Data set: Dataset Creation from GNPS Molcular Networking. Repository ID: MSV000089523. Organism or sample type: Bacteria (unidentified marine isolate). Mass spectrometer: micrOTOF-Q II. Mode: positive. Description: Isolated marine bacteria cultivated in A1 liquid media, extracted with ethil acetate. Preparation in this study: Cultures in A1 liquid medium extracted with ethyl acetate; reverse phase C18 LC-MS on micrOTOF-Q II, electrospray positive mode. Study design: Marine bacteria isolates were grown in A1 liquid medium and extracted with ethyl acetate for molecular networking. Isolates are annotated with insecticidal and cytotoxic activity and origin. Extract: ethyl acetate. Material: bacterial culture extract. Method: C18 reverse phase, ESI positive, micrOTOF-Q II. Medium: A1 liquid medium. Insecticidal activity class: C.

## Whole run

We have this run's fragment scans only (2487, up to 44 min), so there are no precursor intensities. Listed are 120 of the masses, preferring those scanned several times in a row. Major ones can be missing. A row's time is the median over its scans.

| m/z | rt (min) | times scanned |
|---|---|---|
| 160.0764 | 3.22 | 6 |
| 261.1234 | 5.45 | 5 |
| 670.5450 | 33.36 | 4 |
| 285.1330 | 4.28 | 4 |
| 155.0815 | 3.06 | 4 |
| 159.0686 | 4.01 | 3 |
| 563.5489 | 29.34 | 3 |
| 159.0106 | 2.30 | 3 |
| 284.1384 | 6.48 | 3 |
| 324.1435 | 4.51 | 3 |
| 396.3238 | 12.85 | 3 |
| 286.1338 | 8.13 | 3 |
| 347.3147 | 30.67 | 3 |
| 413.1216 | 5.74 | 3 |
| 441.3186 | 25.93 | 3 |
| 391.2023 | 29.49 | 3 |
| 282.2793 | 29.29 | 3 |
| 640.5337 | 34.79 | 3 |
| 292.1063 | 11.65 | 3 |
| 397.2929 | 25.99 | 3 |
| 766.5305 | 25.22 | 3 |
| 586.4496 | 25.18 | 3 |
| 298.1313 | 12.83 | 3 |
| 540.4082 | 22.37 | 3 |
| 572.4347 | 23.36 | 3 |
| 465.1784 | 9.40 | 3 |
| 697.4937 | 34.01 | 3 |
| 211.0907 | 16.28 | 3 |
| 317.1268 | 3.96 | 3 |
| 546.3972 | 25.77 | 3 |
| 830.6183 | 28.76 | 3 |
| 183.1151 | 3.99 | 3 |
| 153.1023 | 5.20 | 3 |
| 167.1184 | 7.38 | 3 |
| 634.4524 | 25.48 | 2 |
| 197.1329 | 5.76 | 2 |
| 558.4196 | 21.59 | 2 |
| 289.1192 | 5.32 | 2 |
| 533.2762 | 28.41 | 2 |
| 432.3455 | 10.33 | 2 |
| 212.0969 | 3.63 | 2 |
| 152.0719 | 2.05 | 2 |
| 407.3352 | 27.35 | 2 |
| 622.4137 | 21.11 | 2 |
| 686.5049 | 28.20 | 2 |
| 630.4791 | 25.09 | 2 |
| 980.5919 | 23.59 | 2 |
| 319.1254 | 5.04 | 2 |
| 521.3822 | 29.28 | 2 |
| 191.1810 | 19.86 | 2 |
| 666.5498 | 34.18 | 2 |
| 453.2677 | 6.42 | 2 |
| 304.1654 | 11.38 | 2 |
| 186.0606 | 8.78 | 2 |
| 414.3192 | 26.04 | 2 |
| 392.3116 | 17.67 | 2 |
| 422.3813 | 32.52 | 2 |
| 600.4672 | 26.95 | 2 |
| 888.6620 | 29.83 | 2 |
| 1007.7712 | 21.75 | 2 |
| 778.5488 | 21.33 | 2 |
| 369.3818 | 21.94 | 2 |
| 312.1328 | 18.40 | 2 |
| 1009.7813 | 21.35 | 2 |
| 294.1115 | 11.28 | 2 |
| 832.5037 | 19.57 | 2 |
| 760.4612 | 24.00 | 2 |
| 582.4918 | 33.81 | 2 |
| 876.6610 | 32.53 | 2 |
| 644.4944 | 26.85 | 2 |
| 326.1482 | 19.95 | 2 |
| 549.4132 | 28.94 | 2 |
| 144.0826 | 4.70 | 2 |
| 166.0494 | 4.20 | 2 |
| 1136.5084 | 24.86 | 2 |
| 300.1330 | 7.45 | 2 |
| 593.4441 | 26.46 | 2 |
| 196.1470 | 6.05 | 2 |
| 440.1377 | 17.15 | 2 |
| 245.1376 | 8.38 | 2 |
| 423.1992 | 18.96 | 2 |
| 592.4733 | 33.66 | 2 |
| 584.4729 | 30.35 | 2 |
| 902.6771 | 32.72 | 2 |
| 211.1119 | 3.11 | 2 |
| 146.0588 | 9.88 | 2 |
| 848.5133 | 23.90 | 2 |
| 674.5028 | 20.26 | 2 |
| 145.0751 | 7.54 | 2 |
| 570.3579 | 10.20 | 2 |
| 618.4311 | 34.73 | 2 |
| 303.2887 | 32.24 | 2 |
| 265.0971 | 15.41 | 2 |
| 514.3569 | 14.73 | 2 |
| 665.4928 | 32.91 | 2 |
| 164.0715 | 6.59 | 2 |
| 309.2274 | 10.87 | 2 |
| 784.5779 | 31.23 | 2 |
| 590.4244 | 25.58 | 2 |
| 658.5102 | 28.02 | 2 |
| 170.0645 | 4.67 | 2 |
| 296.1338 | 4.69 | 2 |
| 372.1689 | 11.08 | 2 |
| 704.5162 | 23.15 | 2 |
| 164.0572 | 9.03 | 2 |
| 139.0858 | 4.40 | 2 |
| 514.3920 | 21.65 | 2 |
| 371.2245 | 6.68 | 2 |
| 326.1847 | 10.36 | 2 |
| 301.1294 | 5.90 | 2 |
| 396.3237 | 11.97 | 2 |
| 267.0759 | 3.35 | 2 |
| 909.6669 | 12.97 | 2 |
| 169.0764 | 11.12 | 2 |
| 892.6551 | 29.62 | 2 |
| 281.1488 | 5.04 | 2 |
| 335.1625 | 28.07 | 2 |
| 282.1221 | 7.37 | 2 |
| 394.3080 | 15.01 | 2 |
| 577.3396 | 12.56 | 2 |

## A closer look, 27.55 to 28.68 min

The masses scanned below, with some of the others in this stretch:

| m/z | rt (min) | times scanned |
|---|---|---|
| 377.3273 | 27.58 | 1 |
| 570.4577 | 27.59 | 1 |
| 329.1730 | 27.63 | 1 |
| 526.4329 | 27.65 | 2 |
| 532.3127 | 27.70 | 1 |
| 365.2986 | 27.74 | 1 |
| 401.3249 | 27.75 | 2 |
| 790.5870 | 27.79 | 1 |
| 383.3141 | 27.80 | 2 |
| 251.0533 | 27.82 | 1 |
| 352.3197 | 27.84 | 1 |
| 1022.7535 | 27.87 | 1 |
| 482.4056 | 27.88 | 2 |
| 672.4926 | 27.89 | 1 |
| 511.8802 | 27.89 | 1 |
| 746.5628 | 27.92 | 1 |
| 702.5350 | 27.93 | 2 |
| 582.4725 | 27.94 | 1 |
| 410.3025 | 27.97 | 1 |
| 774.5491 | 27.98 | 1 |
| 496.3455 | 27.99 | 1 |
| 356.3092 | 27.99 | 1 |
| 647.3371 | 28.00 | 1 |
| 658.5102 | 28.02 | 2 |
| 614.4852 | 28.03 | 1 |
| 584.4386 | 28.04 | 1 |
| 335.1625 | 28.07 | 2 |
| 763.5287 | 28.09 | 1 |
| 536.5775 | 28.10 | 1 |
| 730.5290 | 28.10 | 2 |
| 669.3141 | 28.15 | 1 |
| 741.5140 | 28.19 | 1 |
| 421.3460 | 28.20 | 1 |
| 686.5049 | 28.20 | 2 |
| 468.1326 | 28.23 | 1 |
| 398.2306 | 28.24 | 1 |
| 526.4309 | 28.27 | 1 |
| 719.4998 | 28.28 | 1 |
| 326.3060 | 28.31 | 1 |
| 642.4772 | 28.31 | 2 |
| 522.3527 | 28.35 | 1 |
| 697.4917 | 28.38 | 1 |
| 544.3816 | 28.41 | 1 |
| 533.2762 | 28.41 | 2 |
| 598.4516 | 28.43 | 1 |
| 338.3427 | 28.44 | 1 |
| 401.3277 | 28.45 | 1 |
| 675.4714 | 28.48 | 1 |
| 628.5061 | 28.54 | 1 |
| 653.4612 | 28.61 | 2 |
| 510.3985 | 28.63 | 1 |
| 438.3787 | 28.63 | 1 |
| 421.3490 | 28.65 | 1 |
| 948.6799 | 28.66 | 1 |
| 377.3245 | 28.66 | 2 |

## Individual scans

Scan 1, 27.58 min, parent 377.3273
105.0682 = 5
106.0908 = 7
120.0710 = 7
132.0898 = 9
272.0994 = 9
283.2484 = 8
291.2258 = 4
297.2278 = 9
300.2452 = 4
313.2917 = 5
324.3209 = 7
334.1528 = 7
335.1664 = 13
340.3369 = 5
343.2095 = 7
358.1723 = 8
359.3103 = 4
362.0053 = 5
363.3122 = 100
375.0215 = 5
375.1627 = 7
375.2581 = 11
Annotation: Tentative composition C21H45O5+. Another ion of the same compound would help confirm this.
Assigned peaks: m/z 105.0682 C8H9+; m/z 359.3103 C21H43O4+ (H2O lost); m/z 363.3122 C20H43O5+ (CH2 lost)

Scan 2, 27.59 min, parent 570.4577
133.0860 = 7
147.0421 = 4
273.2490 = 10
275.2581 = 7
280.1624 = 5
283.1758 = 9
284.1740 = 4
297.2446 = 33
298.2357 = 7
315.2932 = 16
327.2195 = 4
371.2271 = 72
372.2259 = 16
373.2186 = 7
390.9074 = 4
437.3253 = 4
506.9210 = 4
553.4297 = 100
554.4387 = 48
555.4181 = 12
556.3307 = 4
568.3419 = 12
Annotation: Tentative composition C29H64NO9+.
Assigned peaks: m/z 133.0860 C6H13O3+; m/z 275.2581 C16H35O3+; m/z 283.1758 C12H27O7+; m/z 298.2357 C17H32NO3+; m/z 371.2271 C16H35O9+; m/z 553.4297 C29H61O9+ (NH3 lost)

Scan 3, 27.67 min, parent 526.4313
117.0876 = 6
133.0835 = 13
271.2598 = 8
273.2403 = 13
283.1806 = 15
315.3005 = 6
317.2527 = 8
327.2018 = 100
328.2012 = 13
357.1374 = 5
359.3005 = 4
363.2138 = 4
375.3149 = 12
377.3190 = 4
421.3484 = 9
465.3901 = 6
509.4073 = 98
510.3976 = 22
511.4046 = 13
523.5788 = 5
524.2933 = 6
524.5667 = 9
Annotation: Tentative composition C27H60NO8+. This scan alone may not settle the call.
Assigned peaks: m/z 271.2598 C17H35O2+; m/z 273.2403 C16H33O3+; m/z 327.2018 C14H31O8+; m/z 421.3484 C23H49O6+; m/z 509.4073 C27H57O8+ (NH3 lost); m/z 510.3976 C26H56NO8+ (CH4 lost)

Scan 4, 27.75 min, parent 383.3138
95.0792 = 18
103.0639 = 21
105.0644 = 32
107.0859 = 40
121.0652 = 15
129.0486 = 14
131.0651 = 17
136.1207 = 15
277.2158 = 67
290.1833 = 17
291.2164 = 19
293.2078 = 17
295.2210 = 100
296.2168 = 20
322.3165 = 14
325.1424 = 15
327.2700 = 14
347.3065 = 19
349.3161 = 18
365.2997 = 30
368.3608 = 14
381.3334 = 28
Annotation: Losses from the precursor: H2O to 365.2997. Fragments with one fitting formula: 107.0859 C8H11+.

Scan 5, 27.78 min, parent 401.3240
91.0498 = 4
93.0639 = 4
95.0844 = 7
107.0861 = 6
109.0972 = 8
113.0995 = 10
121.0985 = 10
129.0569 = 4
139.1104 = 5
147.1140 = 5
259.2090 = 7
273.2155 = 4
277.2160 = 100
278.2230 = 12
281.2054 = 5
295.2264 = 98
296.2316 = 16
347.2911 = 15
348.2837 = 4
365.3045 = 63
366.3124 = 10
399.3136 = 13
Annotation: Losses from the precursor: 3 H2O to 347.2911. Fragments with one fitting formula: 107.0861 C8H11+.

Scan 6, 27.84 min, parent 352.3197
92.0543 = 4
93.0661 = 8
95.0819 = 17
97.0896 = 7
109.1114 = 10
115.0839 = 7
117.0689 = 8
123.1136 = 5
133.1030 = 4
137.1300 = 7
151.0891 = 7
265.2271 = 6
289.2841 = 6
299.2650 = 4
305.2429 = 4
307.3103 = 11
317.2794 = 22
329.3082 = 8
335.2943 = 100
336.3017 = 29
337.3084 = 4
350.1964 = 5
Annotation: Tentative composition C22H42NO2+.
Assigned peaks: m/z 117.0689 C9H9+; m/z 137.1300 C10H17+; m/z 317.2794 C22H37O+ (H2O + NH3 lost); m/z 335.2943 C22H39O2+ (NH3 lost)

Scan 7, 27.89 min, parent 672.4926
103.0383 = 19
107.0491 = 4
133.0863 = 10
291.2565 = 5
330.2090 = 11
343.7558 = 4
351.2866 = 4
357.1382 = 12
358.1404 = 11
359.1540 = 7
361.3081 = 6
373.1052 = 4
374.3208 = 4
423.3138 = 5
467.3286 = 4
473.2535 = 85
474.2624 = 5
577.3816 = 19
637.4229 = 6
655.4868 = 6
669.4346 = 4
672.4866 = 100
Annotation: Tentative formulas, best first: C37H71NO7P+ 0.12.

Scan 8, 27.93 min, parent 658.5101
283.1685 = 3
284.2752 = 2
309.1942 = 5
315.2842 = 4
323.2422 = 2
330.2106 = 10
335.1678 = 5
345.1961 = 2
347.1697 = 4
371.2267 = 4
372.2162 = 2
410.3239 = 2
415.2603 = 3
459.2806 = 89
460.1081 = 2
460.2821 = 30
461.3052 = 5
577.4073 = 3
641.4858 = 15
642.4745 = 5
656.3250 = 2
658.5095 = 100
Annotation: Tentative composition C33H72NO11+. This spectrum alone may not be enough to confirm it.
Assigned peaks: m/z 315.2842 C19H39O3+; m/z 335.1678 C15H27O8+; m/z 347.1697 C16H27O8+; m/z 371.2267 C16H35O9+; m/z 459.2806 C20H43O11+; m/z 641.4858 C33H69O11+ (NH3 lost); m/z 642.4745 C32H68NO11+ (CH4 lost); m/z 658.5095 C33H72NO11+ precursor
Possible structures for C33H68O11 [M+NH4]+ (probability): C13-Alcohol-10-ethoxylate, CCCCCCCCCCCCCOCCOCCOCCOCCOCCOCCOCCOCCOCCOCCO, p=0.22; CC(C)CCCCCCCCCCOCCOCCOCCOCCOCCOCCOCCOCCOCCOCCO, p=0.06; something else, p=0.72

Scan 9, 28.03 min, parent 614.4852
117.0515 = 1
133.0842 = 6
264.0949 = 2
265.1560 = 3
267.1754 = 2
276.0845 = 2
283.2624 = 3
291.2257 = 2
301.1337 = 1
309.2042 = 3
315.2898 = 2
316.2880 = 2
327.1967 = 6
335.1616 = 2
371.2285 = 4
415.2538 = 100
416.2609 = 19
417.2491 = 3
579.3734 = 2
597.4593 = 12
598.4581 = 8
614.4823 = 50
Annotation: Losses from the precursor: NH3 to 597.4593. Tentative formulas, best first: C37H64N3O4+ 0.40.

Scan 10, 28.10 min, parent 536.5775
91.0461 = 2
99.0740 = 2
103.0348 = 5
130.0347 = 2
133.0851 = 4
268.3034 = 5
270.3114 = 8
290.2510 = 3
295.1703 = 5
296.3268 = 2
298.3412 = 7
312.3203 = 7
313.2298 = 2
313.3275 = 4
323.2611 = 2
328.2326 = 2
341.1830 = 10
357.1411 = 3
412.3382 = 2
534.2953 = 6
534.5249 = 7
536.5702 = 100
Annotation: Unassigned.

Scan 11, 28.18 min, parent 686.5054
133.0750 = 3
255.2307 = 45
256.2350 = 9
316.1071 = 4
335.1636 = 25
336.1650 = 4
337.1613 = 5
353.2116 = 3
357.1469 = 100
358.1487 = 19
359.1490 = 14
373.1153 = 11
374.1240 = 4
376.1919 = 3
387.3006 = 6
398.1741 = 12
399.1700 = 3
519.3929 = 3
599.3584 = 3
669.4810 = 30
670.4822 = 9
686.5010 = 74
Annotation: Losses from the precursor: NH3 to 669.4810. Tentative formulas, best first: C40H68N3O6+ 0.11.

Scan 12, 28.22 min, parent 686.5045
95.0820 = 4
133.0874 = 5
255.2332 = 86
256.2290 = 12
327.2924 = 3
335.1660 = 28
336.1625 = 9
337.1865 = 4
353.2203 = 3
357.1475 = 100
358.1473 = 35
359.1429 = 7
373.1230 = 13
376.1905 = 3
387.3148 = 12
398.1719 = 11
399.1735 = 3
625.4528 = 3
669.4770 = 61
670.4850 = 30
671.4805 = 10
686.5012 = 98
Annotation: Losses from the precursor: NH3 to 669.4770. Tentative formulas, best first: C38H73NO7P+ 0.14.

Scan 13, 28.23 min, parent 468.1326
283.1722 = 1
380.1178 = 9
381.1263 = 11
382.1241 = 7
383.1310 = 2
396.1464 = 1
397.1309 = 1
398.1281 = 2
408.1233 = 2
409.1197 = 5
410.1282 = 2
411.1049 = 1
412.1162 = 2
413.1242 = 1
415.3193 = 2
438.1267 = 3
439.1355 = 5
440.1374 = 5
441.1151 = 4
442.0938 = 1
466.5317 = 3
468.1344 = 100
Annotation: Losses from the precursor: CO to 440.1374.

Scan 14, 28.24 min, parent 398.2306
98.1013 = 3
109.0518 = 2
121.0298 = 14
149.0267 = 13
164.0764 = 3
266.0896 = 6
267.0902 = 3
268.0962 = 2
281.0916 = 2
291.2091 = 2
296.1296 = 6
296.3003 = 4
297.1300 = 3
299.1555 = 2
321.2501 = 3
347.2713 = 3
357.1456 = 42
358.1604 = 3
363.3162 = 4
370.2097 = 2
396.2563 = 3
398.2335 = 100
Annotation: Tentative composition C24H32NO4+.

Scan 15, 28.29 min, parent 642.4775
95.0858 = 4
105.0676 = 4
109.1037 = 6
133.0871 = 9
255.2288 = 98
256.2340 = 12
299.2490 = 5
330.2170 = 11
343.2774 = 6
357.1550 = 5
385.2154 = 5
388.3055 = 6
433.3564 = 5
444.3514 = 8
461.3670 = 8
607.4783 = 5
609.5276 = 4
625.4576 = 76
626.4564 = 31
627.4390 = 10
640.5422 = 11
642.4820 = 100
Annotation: [M+NH4]+ of C32H64O11; a weak lead is CCCCCCCCCCCCCC(=O)OCCOCCOCCOCCOCCOCCOCCOCCOCCO or something close to it. This scan alone may not settle the call.
Assigned peaks: m/z 95.0858 C7H11+; m/z 105.0676 C8H9+; m/z 133.0871 C6H13O3+; m/z 255.2288 C16H31O2+; m/z 642.4820 C32H68NO11+ precursor

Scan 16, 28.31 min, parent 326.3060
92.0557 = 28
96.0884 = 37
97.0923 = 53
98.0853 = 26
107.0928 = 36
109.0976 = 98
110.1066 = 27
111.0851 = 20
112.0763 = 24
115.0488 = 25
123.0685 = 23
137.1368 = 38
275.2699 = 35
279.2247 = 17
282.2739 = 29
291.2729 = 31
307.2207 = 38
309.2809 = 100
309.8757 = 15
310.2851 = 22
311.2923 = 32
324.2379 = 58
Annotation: Tentative composition C20H40NO2+. Much of the strong signal is not assigned to this ion.

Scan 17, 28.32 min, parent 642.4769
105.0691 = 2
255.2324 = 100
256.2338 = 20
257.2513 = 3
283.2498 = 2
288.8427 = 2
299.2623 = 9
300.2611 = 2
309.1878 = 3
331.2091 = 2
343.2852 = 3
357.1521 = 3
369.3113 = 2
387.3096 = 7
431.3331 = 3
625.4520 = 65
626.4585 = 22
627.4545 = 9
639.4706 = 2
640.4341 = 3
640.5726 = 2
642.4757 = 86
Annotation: [M+NH4]+ of C32H64O11; a weak lead is CCCCCCCCCCCCCC(=O)OCCOCCOCCOCCOCCOCCOCCOCCOCCO or something close to it. Likely class: Fatty Acyls.
Assigned peaks: m/z 255.2324 C16H31O2+; m/z 625.4520 C32H65O11+ (NH3 lost); m/z 642.4757 C32H68NO11+ precursor

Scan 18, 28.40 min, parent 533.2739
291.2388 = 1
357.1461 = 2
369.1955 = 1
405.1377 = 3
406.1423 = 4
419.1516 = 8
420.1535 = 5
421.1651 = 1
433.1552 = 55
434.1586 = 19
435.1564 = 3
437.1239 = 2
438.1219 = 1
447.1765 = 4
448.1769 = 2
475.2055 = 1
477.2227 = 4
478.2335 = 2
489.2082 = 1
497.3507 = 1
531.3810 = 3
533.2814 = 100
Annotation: Tentatively 2-Anilino-3-methyl-6-(dibutylamino)fluoran, CCCCN(CCCC)c1ccc2c(c1)Oc1cc(C)c(Nc3ccccc3)cc1C21OC(=O)c2ccccc21 (C35H36N2O3, [M+H]+).
Assigned peaks: m/z 406.1423 C27H20NO3+; m/z 420.1535 C28H22NO3+; m/z 433.1552 C28H21N2O3+; m/z 533.2814 C35H37N2O3+ precursor
Possible structures for C35H36N2O3 [M+H]+ (probability): 2-Anilino-3-methyl-6-(dibutylamino)fluoran, CCCCN(CCCC)c1ccc2c(c1)Oc1cc(C)c(Nc3ccccc3)cc1C21OC(=O)c2ccccc21, p=0.59; something else, p=0.41

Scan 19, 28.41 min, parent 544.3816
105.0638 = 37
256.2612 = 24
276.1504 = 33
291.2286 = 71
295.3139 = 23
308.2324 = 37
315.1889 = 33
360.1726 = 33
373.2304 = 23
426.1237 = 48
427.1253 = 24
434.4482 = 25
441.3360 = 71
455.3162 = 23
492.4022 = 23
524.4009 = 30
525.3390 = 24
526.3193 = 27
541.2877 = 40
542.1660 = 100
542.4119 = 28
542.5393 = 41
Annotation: Fragments with one fitting formula: 105.0638 C3H9N2O2+.

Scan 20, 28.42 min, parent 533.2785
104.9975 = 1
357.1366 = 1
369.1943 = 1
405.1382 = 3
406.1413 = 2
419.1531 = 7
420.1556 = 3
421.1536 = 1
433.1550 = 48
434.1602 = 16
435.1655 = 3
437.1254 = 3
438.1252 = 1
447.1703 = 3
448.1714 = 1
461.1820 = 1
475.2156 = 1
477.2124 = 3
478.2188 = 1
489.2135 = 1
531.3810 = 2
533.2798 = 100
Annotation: C35H37N2O3+; most likely C35H36N2O3 as [M+H]+. No structure assigned. Likely class: Benzopyrans.
Assigned peaks: m/z 406.1413 C27H20NO3+; m/z 433.1550 C28H21N2O3+; m/z 447.1703 C29H23N2O3+ (C6H14 lost); m/z 477.2124 C31H29N2O3+ (C4H8 lost); m/z 533.2798 C35H37N2O3+ precursor

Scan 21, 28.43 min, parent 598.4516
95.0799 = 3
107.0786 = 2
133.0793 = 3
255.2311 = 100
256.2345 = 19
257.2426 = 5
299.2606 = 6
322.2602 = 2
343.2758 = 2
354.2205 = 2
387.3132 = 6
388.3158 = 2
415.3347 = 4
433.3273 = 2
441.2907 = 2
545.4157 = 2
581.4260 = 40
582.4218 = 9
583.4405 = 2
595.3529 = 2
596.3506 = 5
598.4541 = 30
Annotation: [M+NH4]+ of C30H60O10; a weak lead is CCCCCCCCCCCCCC(=O)OCCOCCOCCOCCOCCOCCOCCOCCO or something close to it.
Assigned peaks: m/z 255.2311 C16H31O2+; m/z 581.4260 C30H61O10+ (NH3 lost); m/z 582.4218 C29H60NO10+ (CH4 lost); m/z 598.4541 C30H64NO10+ precursor

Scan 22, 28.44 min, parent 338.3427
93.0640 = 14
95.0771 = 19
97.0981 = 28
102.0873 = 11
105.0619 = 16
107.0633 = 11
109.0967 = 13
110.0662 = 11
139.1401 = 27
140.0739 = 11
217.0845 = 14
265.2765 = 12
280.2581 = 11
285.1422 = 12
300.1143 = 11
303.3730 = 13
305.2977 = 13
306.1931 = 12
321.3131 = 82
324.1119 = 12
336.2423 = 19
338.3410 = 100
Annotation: Tentative composition C22H44NO+.

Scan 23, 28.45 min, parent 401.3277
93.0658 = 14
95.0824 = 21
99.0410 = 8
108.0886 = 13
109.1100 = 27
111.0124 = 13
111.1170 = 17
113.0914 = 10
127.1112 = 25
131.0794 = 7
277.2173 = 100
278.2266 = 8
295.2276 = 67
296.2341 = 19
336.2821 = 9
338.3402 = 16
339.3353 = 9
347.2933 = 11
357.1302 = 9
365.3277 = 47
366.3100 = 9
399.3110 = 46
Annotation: Losses from the precursor: 3 H2O to 347.2933. Fragments with one fitting formula: 131.0794 C5H11N2O2+, 111.1170 C8H15+.

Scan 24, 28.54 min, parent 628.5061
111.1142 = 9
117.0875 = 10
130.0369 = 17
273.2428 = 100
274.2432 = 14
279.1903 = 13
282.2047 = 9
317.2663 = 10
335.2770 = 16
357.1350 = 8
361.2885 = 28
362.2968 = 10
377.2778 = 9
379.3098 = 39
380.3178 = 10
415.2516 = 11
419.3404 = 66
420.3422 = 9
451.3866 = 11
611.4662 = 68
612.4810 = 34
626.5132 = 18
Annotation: Tentative formulas, best first: C38H66N3O4+ 0.10.

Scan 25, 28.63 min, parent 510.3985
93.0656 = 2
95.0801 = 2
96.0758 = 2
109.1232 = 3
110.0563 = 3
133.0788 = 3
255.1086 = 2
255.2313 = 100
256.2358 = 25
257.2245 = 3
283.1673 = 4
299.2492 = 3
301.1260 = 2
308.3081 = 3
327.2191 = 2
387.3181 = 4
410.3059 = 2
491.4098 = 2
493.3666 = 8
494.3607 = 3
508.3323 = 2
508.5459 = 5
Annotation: [M+NH4]+ of C26H52O8; a weak lead is CCCCCCCCCCCCCC(=O)OCCOCCOCCOCCOCCOCCO or something close to it.
Assigned peaks: m/z 255.2313 C16H31O2+; m/z 493.3666 C26H53O8+ (NH3 lost)

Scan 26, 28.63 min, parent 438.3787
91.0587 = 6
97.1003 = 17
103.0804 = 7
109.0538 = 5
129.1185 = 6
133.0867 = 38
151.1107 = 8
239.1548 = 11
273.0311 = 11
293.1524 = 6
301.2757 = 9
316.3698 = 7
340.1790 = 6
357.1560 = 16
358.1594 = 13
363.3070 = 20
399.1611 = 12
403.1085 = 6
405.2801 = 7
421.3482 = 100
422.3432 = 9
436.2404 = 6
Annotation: C23H52NO6+; most likely C23H48O6 as [M+NH4]+. No structure assigned. This scan alone may not settle the call.
Assigned peaks: m/z 97.1003 C7H13+; m/z 151.1107 C10H15O+; m/z 363.3070 C20H43O5+ (C3H9NO lost); m/z 421.3482 C23H49O6+ (NH3 lost); m/z 422.3432 C22H48NO6+ (CH4 lost)
Possible structures for C23H48O6 [M+NH4]+ (probability): 2-[2-[2-[2-(2-tridecoxyethoxy)ethoxy]ethoxy]ethoxy]ethanol, CCCCCCCCCCCCCOCCOCCOCCOCCOCCO, p=0.27; something else, p=0.73

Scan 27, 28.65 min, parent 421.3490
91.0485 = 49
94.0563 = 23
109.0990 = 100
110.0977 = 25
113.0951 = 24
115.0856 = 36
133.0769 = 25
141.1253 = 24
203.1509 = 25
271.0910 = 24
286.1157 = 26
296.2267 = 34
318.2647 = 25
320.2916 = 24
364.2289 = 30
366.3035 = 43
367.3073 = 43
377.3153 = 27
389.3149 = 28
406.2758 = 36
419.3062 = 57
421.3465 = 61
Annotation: Elutes with scan 26, and the two masses fit one molecule, C23H48O6, as [M+NH4]+ there and [M+H]+ here. From this scan alone: Fragments with one fitting formula: 115.0856 C5H11N2O+, 110.0977 C7H12N+.

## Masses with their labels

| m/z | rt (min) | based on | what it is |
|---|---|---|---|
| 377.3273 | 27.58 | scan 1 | tentatively C21H45O5+ |
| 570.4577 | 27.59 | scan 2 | tentatively C29H64NO9+, in a PEG-type series, so probably a contaminant |
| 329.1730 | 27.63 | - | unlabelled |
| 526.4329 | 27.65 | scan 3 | tentatively C27H60NO8+, in a PEG-type series, so probably a contaminant |
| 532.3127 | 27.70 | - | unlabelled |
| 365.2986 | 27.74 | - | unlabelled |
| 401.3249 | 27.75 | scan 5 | unlabelled |
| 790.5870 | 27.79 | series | probably an ethoxylated polymer, in a series 44.026 Da apart in neutral mass |
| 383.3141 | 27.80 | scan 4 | unlabelled |
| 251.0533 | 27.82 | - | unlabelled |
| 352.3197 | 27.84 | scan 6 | tentatively C22H42NO2+ |
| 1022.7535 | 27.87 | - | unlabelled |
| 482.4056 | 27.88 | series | probably an ethoxylated polymer, in a series 44.026 Da apart in neutral mass |
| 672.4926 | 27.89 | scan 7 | unlabelled |
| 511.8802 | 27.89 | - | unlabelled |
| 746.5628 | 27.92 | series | probably an ethoxylated polymer, in a series 44.026 Da apart in neutral mass |
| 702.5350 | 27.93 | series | probably an ethoxylated polymer, in a series 44.026 Da apart in neutral mass |
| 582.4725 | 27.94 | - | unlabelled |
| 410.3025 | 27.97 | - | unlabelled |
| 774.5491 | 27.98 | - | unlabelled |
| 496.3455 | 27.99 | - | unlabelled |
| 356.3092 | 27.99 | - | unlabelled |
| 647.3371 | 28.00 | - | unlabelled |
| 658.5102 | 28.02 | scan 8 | tentatively C33H72NO11+, in a PEG-type series, so probably a contaminant |
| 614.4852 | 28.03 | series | probably an ethoxylated polymer, in a series 44.026 Da apart in neutral mass |
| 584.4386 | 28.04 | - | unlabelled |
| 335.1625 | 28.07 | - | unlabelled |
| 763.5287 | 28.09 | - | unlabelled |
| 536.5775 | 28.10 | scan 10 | unlabelled |
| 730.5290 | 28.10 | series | probably an ethoxylated polymer, in a series 44.026 Da apart in neutral mass |
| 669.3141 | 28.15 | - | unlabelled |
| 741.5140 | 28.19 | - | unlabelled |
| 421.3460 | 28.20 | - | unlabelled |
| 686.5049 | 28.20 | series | probably an ethoxylated polymer, in a series 44.026 Da apart in neutral mass |
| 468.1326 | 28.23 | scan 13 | unlabelled |
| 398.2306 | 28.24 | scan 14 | tentatively C24H32NO4+ |
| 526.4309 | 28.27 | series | probably an ethoxylated polymer, in a series 44.026 Da apart in neutral mass |
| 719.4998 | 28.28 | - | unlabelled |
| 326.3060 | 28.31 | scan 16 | tentatively C20H40NO2+ (the spectrum may be mixed) |
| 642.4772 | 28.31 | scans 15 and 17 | tentatively CCCCCCCCCCCCCC(=O)OCCOCCOCCOCCOCCOCCOCCOCCOCCO or an isomer, C32H64O11 [M+NH4]+, usually a lab contaminant |
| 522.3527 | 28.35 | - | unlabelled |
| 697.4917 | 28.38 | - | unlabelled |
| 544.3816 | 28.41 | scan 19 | unlabelled |
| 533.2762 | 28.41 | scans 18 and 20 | tentatively 2-Anilino-3-methyl-6-(dibutylamino)fluoran, C35H36N2O3 [M+H]+, usually a lab contaminant |
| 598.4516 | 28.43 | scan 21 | tentatively CCCCCCCCCCCCCC(=O)OCCOCCOCCOCCOCCOCCOCCOCCO or an isomer, C30H60O10 [M+NH4]+, usually a lab contaminant |
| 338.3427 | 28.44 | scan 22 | tentatively C22H44NO+ |
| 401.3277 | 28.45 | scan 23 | unlabelled |
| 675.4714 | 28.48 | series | probably an ethoxylated polymer, in a series 44.026 Da apart in neutral mass |
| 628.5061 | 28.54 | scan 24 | unlabelled |
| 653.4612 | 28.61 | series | probably an ethoxylated polymer, in a series 44.026 Da apart in neutral mass |
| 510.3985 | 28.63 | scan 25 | tentatively CCCCCCCCCCCCCC(=O)OCCOCCOCCOCCOCCOCCO or an isomer, C26H52O8 [M+NH4]+, usually a lab contaminant |
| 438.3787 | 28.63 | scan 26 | probably C23H48O6 [M+NH4]+, in a PEG-type series, so probably a contaminant |
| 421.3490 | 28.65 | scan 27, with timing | probably [M+H]+ of the molecule that gives 438.3787 (C23H48O6), in a PEG-type series, so probably a contaminant |
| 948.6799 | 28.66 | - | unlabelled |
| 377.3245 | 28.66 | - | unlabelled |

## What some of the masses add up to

- At 28.63 min, 2 masses probably come from one molecule, C23H48O6, in a PEG-type series, so probably a contaminant: 438.3787 [M+NH4]+ and 421.3490 [M+H]+.